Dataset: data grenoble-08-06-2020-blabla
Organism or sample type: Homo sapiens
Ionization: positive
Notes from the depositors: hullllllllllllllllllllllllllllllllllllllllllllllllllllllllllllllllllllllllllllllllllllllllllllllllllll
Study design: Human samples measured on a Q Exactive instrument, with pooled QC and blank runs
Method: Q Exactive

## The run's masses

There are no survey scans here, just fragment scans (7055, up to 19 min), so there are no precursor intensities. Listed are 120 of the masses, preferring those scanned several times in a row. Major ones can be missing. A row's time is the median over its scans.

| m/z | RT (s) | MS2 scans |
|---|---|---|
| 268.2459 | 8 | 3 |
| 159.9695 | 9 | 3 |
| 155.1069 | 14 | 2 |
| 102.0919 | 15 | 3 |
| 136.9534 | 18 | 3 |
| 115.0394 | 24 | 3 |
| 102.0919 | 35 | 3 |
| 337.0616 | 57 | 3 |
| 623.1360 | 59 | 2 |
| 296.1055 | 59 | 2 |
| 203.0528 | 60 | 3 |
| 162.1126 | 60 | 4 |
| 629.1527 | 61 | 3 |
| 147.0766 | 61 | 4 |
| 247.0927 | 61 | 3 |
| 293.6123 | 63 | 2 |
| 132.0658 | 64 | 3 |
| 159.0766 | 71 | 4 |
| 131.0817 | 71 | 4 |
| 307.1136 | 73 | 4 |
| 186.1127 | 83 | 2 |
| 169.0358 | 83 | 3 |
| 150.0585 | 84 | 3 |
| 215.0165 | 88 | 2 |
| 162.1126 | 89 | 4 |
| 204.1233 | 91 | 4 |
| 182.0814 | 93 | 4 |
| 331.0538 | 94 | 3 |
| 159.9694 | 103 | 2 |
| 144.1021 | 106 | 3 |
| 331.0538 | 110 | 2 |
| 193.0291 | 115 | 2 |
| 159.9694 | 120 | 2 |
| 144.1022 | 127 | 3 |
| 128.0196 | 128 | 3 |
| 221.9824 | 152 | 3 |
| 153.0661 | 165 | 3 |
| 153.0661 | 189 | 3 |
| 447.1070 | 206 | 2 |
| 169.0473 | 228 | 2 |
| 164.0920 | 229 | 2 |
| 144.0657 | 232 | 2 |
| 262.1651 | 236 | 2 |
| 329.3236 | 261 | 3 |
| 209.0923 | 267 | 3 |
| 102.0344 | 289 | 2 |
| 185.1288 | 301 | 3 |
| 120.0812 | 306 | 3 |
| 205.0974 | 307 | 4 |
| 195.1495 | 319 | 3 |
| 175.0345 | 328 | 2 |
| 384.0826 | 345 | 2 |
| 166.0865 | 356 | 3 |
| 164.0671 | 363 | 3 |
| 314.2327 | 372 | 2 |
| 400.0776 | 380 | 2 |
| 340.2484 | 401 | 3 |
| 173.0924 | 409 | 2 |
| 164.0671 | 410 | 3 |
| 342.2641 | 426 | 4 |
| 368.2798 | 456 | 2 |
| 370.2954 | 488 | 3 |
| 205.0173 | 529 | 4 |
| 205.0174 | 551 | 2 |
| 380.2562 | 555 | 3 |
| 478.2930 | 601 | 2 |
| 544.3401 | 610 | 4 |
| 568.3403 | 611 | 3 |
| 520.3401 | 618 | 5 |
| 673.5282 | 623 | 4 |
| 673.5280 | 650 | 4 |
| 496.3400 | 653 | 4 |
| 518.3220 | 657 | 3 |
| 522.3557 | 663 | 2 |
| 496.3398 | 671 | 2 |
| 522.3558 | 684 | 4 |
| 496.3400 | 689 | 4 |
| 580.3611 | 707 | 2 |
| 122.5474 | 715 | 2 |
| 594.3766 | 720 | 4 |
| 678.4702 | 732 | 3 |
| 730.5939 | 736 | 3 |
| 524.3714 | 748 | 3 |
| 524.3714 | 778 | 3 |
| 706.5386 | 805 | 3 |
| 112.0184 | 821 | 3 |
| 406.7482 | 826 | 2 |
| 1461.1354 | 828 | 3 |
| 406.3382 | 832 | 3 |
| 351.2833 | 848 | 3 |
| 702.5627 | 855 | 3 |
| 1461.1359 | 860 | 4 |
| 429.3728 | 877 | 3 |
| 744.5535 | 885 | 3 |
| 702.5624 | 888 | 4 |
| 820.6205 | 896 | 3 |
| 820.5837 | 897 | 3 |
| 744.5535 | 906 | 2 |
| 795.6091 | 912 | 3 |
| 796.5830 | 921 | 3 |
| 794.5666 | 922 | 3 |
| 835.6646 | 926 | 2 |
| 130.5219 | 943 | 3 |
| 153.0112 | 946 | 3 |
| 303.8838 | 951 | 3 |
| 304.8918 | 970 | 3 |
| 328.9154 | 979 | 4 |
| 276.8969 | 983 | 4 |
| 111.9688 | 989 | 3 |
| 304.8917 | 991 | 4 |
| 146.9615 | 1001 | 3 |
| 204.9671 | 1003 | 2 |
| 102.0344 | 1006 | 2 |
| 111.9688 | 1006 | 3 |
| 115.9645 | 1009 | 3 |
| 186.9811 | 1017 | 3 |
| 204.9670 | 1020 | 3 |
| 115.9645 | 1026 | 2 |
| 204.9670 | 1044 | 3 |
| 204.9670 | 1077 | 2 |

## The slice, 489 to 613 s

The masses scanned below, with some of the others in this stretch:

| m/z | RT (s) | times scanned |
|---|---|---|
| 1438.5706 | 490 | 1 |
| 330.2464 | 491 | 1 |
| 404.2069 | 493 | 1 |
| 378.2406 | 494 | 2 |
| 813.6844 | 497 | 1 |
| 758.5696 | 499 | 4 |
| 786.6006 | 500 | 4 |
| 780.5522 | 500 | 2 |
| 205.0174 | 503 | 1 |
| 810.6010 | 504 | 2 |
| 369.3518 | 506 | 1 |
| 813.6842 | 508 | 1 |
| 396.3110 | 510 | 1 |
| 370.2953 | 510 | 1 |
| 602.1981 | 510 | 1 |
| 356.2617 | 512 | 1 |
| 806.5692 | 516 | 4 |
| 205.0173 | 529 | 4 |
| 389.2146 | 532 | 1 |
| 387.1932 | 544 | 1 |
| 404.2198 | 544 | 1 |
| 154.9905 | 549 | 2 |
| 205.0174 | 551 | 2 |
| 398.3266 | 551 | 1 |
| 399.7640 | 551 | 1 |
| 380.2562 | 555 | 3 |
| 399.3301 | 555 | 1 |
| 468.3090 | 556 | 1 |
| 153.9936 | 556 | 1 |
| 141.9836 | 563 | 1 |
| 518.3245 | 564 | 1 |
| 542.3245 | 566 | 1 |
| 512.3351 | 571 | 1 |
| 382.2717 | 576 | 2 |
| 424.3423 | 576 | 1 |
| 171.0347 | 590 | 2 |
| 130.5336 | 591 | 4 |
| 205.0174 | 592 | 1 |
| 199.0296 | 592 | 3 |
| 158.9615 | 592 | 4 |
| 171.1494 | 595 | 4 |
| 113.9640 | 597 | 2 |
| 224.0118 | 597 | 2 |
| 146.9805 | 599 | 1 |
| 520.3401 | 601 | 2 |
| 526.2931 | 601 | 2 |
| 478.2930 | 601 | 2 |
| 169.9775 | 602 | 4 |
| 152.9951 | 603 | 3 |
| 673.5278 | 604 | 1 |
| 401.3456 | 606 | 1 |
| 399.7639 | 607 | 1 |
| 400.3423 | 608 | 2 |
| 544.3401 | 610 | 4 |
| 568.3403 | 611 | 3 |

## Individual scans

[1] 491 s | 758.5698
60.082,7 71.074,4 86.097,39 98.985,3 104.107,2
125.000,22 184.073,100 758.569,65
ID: Level 3: PC 34:2 | C42H80NO8P | [M+H]+.
Assigned peaks: 758.569: precursor | 184.073: C5H15NO4P+ | 125.000: C2H6O4P+ | 86.097: C5H12N+ | 60.082: C3H10N+

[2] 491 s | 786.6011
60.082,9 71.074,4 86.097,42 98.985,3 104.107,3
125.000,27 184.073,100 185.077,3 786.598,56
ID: [M+H]+ of PC 36:2, C44H84NO8P (rule-based lipid annotation).
Assigned peaks: 786.598: precursor | 184.073: C5H15NO4P+ | 125.000: C2H6O4P+ | 86.097: C5H12N+ | 60.082: C3H10N+

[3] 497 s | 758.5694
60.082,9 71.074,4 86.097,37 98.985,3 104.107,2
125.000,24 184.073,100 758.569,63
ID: Lipid: PC 34:2 (C42H80NO8P, [M+H]+).
Assigned peaks: 758.569: precursor | 184.073: C5H15NO4P+ | 125.000: C2H6O4P+ | 86.097: C5H12N+ | 60.082: C3H10N+

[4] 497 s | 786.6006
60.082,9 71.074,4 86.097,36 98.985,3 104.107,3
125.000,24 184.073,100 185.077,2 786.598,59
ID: Fragments are those of a phosphatidylcholine. Mass fits PC 36:2, C44H84NO8P, as [M+H]+.
Assigned peaks: 786.598: precursor | 184.073: C5H15NO4P+ | 125.000: C2H6O4P+ | 86.097: C5H12N+ | 60.082: C3H10N+

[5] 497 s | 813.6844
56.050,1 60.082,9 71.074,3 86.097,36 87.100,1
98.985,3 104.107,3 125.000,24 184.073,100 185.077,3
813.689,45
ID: Lipid: SM 42:2;O2 (C47H93N2O6P, [M+H]+). Sum composition; the individual chains are not resolved.
Assigned peaks: 813.689: precursor | 184.073: C5H15NO4P+ | 125.000: C2H6O4P+ | 86.097: C5H12N+ | 60.082: C3H10N+

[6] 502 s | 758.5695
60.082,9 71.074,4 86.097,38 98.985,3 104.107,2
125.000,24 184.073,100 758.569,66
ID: PC 34:2, C42H80NO8P, [M+H]+; phosphatidylcholine by its class-specific fragments.
Assigned peaks: 758.569: precursor | 184.073: C5H15NO4P+ | 125.000: C2H6O4P+ | 86.097: C5H12N+ | 60.082: C3H10N+

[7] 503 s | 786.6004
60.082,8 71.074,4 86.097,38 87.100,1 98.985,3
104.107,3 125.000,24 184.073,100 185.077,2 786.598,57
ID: PC 36:2, C44H84NO8P, [M+H]+; phosphatidylcholine by its class-specific fragments.
Assigned peaks: 786.598: precursor | 184.073: C5H15NO4P+ | 125.000: C2H6O4P+ | 86.097: C5H12N+ | 60.082: C3H10N+

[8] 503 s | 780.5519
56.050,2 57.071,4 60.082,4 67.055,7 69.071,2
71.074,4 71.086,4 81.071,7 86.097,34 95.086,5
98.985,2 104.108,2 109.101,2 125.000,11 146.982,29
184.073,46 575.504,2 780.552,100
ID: Ion formula C42H80NNaO8P+; adduct and structure open. Class: Glycerophospholipids. This ion alone may not settle the call.
Assigned peaks: 780.552: precursor | 146.982: C2H5NaO4P+ | 109.101: C8H13+ | 104.108: C5H14NO+ | 95.086: C7H11+ | 86.097: C5H12N+ | 81.071: C6H9+ | 71.086: C5H11+ | 69.071: C5H9+ | 67.055: C5H7+ | 60.082: C3H10N+ | 57.071: C4H9+

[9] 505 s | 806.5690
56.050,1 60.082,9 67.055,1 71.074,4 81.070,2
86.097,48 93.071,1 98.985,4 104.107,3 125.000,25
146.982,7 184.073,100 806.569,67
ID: [M+H]+ of PC 38:6, C46H80NO8P.
Assigned peaks: 806.569: precursor | 184.073: C5H15NO4P+ | 125.000: C2H6O4P+ | 98.985: H4O4P+ | 86.097: C5H12N+ | 60.082: C3H10N+

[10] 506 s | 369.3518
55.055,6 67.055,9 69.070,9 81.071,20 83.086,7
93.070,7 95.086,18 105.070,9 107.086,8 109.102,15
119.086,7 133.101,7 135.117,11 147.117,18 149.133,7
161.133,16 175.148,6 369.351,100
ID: Ion formula C27H45+; adduct and structure open. Class: Steroids and steroid derivatives.
Chance of each structure: Cholestan-3-One, CC(C)CCCC(C)C1CCC2C3CCC4CC(=O)CCC4(C)C3CCC12C as [M+H-H2O]+, p=0.18 | 5-beta-cholestan-3-beta,6-beta-diol, CC(C)CCCC(C)C1CCC2C3CC(O)C4CC(O)CCC4(C)C3CCC12C as [M+H-2H2O]+, p=0.07 | 5beta-cholestane-3alpha,7alpha-diol, CC(C)CCCC(C)C1CCC2C3C(O)CC4CC(O)CCC4(C)C3CCC12C as [M+H-2H2O]+, p=0.06 | 5alpha-Hydroxycholesterol, CC(C)CCCC(C)C1CCC2C3CCC4(O)CC(O)CCC4(C)C3CCC12C as [M+H-2H2O]+, p=0.06 | CC(C)CCCC(C)C1CCC2C3CCC4CC(O)CC(O)C4(C)C3CCC12C as [M+H-2H2O]+, p=0.05 | not listed, p=0.58
Assigned peaks: 369.351: precursor | 175.148: C13H19+ | 161.133: C12H17+ | 149.133: C11H17+ | 147.117: C11H15+ | 135.117: C10H15+ | 133.101: C10H13+ | 119.086: C9H11+ | 109.102: C8H13+ | 107.086: C8H11+ | 105.070: C8H9+ | 95.086: C7H11+ | 93.070: C7H9+ | 83.086: C6H11+ | 81.071: C6H9+ | 69.070: C5H9+ | 67.055: C5H7+ | 55.055: C4H7+

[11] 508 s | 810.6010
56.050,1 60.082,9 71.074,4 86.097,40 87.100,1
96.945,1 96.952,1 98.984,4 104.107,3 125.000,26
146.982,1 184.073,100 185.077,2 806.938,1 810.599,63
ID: Level 3: PC 38:4 | C46H84NO8P | [M+H]+.
Assigned peaks: 810.599: precursor | 184.073: C5H15NO4P+ | 125.000: C2H6O4P+ | 86.097: C5H12N+ | 60.082: C3H10N+

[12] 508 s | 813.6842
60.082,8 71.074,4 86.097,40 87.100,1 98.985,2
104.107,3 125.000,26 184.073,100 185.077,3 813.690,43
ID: Fragments are those of a sphingomyelin. Mass fits SM 42:2;O2, C47H93N2O6P, as [M+H]+. Sum composition; the individual chains are not resolved.
Assigned peaks: 813.690: precursor | 184.073: C5H15NO4P+ | 125.000: C2H6O4P+ | 86.097: C5H12N+ | 60.082: C3H10N+

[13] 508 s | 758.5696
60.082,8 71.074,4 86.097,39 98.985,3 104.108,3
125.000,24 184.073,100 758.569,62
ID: Lipid: PC 34:2 (C42H80NO8P, [M+H]+).
Assigned peaks: 758.569: precursor | 184.073: C5H15NO4P+ | 125.000: C2H6O4P+ | 86.097: C5H12N+ | 60.082: C3H10N+

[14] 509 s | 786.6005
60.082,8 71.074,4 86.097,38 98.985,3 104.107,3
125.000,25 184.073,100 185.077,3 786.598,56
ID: [M+H]+ of PC 36:2, C44H84NO8P (rule-based lipid annotation).
Assigned peaks: 786.598: precursor | 184.073: C5H15NO4P+ | 125.000: C2H6O4P+ | 86.097: C5H12N+ | 60.082: C3H10N+

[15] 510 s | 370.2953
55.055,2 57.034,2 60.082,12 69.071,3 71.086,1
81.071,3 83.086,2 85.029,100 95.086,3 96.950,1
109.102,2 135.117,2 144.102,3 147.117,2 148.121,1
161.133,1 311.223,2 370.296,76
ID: Level 3: CAR 14:1 | C21H39NO4 | [M+H]+.
Assigned peaks: 370.296: precursor | 85.029: C4H5O2+ | 60.082: C3H10N+

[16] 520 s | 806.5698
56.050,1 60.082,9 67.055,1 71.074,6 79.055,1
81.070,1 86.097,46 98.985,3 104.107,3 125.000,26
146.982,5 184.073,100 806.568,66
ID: Small ions: 86.097 C5H12N+, 60.082 C3H10N+. Formula: undetermined. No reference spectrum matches.

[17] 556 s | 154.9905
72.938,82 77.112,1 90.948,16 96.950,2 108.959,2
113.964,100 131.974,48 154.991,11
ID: Reads as inorganic or metal-containing ion.

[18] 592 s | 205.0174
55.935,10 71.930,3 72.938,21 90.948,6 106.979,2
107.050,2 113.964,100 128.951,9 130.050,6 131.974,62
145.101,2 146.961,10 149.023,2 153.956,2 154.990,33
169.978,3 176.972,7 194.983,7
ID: Reads as inorganic or metal-containing ion.

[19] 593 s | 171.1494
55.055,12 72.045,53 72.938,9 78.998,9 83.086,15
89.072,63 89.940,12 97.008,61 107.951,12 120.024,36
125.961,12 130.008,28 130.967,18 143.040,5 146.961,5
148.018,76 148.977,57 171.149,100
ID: Ion C9H19N2O+, likely [M+H]+ of C9H18N2O; structure open. Some main peaks are unassigned, so the spectrum may be mixed.

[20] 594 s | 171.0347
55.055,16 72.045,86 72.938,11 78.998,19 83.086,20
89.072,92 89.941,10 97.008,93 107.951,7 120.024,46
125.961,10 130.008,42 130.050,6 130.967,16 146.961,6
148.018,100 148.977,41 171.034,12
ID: Formula: undetermined. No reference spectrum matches.

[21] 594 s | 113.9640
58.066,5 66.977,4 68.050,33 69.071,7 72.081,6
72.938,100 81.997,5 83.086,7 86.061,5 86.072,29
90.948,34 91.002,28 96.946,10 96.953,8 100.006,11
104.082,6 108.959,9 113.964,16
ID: Likely iron adduct ion: FeC2H4NO+.

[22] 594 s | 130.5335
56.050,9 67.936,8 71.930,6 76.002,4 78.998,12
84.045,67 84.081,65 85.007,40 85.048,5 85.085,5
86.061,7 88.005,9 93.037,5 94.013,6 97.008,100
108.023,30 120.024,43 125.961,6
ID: Formula: undetermined. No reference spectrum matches.

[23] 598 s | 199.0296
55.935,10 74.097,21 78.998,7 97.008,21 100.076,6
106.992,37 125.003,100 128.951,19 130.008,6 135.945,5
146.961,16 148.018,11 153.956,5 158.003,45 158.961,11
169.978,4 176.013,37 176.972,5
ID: Formula: undetermined. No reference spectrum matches.

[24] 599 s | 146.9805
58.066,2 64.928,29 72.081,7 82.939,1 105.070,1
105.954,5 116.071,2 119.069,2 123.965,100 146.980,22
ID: Reads as inorganic or metal-containing ion. A better scan would help confirm this.

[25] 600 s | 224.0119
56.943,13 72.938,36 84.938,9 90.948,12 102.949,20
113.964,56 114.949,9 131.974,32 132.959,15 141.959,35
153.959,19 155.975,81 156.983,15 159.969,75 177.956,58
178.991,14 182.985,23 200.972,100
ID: Reads as inorganic or metal-containing ion.

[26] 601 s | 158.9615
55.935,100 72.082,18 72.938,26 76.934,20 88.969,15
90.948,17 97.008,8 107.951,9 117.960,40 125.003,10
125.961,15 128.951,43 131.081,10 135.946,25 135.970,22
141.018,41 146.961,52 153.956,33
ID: Reads as salt cluster ion.

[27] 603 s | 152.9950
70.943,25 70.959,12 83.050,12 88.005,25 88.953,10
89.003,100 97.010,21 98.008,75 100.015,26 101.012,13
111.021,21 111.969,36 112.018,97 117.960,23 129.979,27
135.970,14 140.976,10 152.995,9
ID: Neutral losses: NH3 to 135.970. Formula: undetermined. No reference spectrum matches.

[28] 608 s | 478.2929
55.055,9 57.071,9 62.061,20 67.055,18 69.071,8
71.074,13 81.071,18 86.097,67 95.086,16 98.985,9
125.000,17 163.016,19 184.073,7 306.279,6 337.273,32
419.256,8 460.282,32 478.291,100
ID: The ion is best explained as C23H45NO7P+.
Assigned peaks: 478.291: precursor | 184.073: C5H15NO4P+ | 163.016: C5H8O4P+ | 125.000: C2H6O4P+ | 98.985: H4O4P+ | 95.086: C7H11+ | 86.097: C5H12N+ | 81.071: C6H9+ | 69.071: C5H9+ | 67.055: C5H7+ | 62.061: C2H8NO+ | 57.071: C4H9+ | 55.055: C4H7+

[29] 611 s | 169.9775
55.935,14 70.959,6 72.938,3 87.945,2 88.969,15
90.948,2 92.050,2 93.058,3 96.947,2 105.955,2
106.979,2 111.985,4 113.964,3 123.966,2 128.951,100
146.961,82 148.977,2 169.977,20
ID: Reads as inorganic or metal-containing ion.

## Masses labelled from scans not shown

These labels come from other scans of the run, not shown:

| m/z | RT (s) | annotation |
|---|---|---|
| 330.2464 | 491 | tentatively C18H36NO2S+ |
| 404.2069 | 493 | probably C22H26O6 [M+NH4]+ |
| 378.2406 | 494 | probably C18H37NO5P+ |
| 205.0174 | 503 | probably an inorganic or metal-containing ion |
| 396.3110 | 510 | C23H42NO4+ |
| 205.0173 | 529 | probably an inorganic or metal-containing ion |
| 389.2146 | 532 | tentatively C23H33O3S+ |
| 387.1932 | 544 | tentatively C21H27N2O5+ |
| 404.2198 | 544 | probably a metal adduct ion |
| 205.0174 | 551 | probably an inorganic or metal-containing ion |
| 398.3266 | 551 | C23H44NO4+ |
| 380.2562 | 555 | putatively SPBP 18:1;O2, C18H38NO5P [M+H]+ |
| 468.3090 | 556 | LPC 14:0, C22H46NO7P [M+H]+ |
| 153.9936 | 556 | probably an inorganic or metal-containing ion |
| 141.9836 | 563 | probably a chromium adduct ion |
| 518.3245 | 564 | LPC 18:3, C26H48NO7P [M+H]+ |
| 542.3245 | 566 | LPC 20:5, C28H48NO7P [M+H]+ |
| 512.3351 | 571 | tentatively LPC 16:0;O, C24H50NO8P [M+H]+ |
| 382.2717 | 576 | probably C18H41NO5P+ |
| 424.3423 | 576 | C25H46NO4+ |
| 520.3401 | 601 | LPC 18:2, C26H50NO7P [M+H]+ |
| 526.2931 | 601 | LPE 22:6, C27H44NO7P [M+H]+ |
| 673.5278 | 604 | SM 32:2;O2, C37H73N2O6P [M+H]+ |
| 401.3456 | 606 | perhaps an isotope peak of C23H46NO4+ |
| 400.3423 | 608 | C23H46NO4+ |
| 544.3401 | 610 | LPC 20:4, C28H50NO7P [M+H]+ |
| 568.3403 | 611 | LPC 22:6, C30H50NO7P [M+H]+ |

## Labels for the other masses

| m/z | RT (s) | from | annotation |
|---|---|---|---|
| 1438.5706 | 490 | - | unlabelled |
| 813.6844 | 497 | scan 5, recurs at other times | SM 42:2;O2, C47H93N2O6P [M+H]+ (perhaps background, or a peak's tail) |
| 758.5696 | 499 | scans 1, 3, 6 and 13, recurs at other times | PC 34:2, C42H80NO8P [M+H]+ (perhaps background, or a peak's tail) |
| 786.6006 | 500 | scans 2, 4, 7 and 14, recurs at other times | PC 36:2, C44H84NO8P [M+H]+ (perhaps background, or a peak's tail) |
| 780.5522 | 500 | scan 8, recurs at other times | probably C42H80NNaO8P+ (perhaps background, or a peak's tail) |
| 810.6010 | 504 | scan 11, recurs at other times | PC 38:4, C46H84NO8P [M+H]+ (perhaps background, or a peak's tail) |
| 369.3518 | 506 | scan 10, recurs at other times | C27H45+ (perhaps background, or a peak's tail) |
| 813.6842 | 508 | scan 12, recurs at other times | SM 42:2;O2, C47H93N2O6P [M+H]+ (perhaps background, or a peak's tail) |
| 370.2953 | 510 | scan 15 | CAR 14:1, C21H39NO4 [M+H]+ |
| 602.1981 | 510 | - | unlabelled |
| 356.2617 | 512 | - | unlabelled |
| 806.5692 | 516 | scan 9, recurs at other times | PC 38:6, C46H80NO8P [M+H]+ (perhaps background, or a peak's tail) |
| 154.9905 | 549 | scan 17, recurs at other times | probably an inorganic or metal-containing ion (perhaps background, or a peak's tail) |
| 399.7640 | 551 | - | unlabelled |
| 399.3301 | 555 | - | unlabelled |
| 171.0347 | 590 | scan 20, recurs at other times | unlabelled (perhaps background, or a peak's tail) |
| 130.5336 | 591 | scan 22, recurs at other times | unlabelled (perhaps background, or a peak's tail) |
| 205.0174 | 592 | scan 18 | probably an inorganic or metal-containing ion |
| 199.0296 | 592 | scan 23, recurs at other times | unlabelled (perhaps background, or a peak's tail) |
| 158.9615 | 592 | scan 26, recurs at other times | probably a salt cluster ion (perhaps background, or a peak's tail) |
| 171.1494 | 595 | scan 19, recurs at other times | probably C9H18N2O [M+H]+ (the spectrum may be mixed) (perhaps background, or a peak's tail) |
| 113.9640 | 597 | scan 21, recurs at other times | probably an iron adduct ion (perhaps background, or a peak's tail) |
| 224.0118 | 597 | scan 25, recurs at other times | probably an inorganic or metal-containing ion (perhaps background, or a peak's tail) |
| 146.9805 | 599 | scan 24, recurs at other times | probably an inorganic or metal-containing ion (perhaps background, or a peak's tail) |
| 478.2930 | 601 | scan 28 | C23H45NO7P+ |
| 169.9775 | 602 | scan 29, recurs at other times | probably an inorganic or metal-containing ion (perhaps background, or a peak's tail) |
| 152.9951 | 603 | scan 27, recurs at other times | unlabelled (perhaps background, or a peak's tail) |
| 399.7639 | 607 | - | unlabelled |